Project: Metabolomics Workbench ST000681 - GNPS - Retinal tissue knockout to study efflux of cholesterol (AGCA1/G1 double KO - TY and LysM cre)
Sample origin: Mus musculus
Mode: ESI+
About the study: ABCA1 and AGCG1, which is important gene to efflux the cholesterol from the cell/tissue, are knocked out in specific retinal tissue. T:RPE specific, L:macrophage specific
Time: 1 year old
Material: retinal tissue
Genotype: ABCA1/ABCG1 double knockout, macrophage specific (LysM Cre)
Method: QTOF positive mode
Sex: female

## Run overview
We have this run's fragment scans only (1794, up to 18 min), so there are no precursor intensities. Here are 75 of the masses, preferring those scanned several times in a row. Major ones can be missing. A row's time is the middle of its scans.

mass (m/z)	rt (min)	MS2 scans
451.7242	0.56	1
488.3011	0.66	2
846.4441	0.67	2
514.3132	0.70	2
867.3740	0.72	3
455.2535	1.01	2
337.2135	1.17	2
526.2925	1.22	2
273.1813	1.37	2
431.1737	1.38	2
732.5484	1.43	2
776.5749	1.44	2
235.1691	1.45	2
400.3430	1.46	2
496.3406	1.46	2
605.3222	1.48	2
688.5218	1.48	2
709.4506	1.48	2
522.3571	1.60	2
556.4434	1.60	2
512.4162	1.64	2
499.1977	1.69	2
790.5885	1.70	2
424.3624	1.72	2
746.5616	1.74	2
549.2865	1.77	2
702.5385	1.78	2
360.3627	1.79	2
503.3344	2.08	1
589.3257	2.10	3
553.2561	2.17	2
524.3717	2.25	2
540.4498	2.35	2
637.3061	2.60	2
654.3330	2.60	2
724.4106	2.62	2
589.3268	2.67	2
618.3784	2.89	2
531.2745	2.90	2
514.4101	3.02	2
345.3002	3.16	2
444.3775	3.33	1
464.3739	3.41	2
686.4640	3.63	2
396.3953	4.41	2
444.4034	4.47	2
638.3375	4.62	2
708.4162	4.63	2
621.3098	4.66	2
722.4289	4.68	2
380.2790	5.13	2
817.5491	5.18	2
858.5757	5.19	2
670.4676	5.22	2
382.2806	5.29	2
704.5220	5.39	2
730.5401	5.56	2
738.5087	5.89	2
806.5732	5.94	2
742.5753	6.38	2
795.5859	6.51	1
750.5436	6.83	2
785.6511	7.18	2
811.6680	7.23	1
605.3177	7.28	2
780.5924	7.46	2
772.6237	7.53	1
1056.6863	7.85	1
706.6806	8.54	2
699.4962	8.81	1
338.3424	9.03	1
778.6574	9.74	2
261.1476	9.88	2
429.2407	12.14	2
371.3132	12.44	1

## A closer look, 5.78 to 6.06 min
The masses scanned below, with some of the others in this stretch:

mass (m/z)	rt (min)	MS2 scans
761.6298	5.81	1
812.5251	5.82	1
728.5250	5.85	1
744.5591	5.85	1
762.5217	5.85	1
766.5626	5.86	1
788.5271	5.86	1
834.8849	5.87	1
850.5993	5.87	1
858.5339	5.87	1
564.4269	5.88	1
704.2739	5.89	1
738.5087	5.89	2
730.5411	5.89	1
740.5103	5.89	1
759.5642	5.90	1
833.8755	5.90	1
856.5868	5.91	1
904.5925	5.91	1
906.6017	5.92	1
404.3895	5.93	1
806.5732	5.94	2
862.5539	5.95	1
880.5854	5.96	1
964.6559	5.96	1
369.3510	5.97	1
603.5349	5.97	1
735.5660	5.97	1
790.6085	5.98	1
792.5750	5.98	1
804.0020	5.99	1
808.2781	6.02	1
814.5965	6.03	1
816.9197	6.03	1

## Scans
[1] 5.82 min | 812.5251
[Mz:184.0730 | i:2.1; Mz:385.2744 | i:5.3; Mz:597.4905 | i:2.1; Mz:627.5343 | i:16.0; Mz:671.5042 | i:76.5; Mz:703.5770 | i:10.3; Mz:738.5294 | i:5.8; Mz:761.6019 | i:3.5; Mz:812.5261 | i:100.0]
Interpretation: phosphatidylethanolamine; PE 42:10; C47H74NO8P; [M+H]+.

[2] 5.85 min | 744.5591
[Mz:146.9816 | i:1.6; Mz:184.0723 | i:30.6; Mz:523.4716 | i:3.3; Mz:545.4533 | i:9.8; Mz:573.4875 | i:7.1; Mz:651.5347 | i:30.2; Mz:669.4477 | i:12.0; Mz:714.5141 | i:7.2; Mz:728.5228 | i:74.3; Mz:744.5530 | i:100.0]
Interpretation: Ion formula probably C41H79NO8P+.

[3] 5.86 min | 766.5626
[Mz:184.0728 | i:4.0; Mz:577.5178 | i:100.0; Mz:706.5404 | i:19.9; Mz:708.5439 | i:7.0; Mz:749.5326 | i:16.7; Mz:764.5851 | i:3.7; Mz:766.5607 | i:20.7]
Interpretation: PG 34:1, C40H77O10P, [M+NH4]+; phosphatidylglycerol (or its isomer BMP) by its class-specific fragments.

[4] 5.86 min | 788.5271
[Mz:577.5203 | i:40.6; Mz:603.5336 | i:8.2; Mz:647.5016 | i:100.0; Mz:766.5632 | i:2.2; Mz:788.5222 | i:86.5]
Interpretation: Lipid: PE 40:8 (C45H74NO8P, [M+H]+). Only the total of carbons and double bonds is known.

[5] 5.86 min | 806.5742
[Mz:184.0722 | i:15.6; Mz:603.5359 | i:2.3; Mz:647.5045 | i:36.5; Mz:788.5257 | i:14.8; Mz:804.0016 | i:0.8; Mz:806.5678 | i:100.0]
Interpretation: A weak lead: PC 38:6, C46H80NO8P, [M+H]+. Confidence 0.58.

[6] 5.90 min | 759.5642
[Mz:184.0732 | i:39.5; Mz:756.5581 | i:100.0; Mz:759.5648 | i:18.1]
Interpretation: Ion formula probably C41H80N2O8P+. Much of the strong signal is not assigned to this ion.

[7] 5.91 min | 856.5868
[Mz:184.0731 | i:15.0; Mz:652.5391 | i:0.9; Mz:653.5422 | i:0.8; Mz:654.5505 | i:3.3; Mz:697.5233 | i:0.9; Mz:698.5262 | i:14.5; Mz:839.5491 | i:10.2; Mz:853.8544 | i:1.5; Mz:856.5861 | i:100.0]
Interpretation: Peaks explained: 698.5262 C43H73NO4P+, 184.0731 C5H15NO4P+. Level 3: PC 42:9 | C50H82NO8P | [M+H]+.

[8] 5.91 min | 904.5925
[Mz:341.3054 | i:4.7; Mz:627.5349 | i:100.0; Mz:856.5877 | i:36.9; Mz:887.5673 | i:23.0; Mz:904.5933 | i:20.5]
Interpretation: Assigned ions: 887.5673 C47H84O13P+, 627.5349 C41H71O4+, 341.3054 C21H41O3+. Ion formula C47H87NO13P+; adduct and structure open. Confidence 0.99. Likely class: Glycerophospholipids.

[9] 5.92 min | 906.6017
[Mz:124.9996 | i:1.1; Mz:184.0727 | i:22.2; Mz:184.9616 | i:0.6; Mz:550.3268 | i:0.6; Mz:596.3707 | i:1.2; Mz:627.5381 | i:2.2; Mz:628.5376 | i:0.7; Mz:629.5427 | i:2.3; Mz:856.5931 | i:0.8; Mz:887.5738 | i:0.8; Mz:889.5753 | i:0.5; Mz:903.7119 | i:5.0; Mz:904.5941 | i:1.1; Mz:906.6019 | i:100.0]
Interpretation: Assigned ions: 184.0727 C5H15NO4P+, 124.9996 C2H6O4P+. [M+H]+ of PC 46:12, C54H84NO8P (rule-based lipid annotation).

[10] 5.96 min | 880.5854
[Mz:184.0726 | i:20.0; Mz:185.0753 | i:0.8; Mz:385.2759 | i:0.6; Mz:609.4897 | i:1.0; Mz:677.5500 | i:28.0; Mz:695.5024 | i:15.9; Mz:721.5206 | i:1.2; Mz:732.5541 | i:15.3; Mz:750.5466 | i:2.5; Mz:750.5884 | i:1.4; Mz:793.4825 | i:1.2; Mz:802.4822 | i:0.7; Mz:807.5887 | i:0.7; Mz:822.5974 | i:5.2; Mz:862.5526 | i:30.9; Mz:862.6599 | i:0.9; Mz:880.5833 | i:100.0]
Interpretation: PC 44:11, C52H82NO8P, [M+H]+; phosphatidylcholine by its class-specific fragments.

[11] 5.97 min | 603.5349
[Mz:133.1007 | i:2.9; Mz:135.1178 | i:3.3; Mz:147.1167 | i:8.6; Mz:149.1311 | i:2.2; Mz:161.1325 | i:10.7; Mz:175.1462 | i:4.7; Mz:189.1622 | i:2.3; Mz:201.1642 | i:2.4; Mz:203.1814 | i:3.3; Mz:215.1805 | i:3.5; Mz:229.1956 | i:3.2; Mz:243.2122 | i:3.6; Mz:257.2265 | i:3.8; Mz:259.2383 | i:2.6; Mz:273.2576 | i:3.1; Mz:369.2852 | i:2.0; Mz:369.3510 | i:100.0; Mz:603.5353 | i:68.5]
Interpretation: Fragments with one fitting formula: 161.1325 C12H17+, 147.1167 C11H15+.

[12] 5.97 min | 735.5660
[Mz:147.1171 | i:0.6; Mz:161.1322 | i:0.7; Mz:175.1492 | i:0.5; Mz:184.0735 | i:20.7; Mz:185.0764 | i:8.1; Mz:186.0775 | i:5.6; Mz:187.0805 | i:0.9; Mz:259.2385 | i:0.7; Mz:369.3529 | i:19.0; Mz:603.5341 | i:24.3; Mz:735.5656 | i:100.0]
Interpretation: Fragments: 369.3529 C27H45+, 184.0735 C5H15NO4P+. A weak lead: PC 31:1, C39H76NO8P, [M+NH4]+. Confidence 0.63.

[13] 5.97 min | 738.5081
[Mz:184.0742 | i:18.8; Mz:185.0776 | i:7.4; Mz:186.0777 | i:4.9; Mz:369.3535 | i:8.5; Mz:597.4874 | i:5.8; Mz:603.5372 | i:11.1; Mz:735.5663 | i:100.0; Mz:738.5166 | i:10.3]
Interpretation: Ion formula C41H73NO8P+; adduct and structure open. A better scan would help confirm this. Much of the strong signal is not assigned to this ion.

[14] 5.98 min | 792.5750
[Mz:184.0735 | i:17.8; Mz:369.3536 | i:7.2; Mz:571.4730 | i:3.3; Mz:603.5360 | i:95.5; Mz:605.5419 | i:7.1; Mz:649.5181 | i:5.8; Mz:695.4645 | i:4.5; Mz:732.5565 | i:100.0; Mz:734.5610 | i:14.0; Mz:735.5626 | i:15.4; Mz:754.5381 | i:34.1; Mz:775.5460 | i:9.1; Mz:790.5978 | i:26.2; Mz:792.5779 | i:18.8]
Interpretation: Assigned product ions: 775.5460 C42H80O10P+, 732.5565 C40H79NO8P+, 603.5360 C39H71O4+, 184.0735 C5H15NO4P+. Ion formula C42H83NO10P+; adduct and structure open. Confidence 0.98. Likely class: Glycerophospholipids.

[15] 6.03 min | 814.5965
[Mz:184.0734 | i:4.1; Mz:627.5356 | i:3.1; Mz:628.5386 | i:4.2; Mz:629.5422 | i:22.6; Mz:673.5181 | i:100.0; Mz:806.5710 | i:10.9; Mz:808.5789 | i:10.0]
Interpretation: A weak lead: PS 39:1, C45H86NO10P, [M+H-H2O]+. Confidence 0.62.

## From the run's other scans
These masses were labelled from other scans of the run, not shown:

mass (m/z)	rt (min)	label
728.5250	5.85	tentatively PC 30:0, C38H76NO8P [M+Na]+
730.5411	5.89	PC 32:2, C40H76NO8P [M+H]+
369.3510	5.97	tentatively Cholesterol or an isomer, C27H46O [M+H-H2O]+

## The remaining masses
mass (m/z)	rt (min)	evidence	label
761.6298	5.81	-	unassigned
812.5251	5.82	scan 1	PE 42:10, C47H74NO8P [M+H]+
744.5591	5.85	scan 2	tentatively C41H79NO8P+
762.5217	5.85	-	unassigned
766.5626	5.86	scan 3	PG 34:1 or its isomer BMP, C40H77O10P [M+NH4]+
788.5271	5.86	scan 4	PE 40:8, C45H74NO8P [M+H]+
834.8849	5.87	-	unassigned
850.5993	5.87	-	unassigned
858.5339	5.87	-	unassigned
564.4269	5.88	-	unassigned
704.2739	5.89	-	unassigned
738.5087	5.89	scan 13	probably C41H73NO8P+ (the spectrum may be mixed)
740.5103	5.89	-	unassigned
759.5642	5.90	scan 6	tentatively C41H80N2O8P+ (the spectrum may be mixed)
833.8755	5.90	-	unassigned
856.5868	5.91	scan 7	PC 42:9, C50H82NO8P [M+H]+
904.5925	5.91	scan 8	C47H87NO13P+
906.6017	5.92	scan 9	PC 46:12, C54H84NO8P [M+H]+
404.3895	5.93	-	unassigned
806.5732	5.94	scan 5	tentatively PC 38:6, C46H80NO8P [M+H]+
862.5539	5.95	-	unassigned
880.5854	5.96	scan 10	PC 44:11, C52H82NO8P [M+H]+
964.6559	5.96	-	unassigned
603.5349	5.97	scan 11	unassigned
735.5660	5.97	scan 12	tentatively PC 31:1, C39H76NO8P [M+NH4]+
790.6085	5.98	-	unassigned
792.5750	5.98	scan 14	C42H83NO10P+
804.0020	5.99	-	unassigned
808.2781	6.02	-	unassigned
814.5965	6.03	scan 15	tentatively PS 39:1, C45H86NO10P [M+H-H2O]+
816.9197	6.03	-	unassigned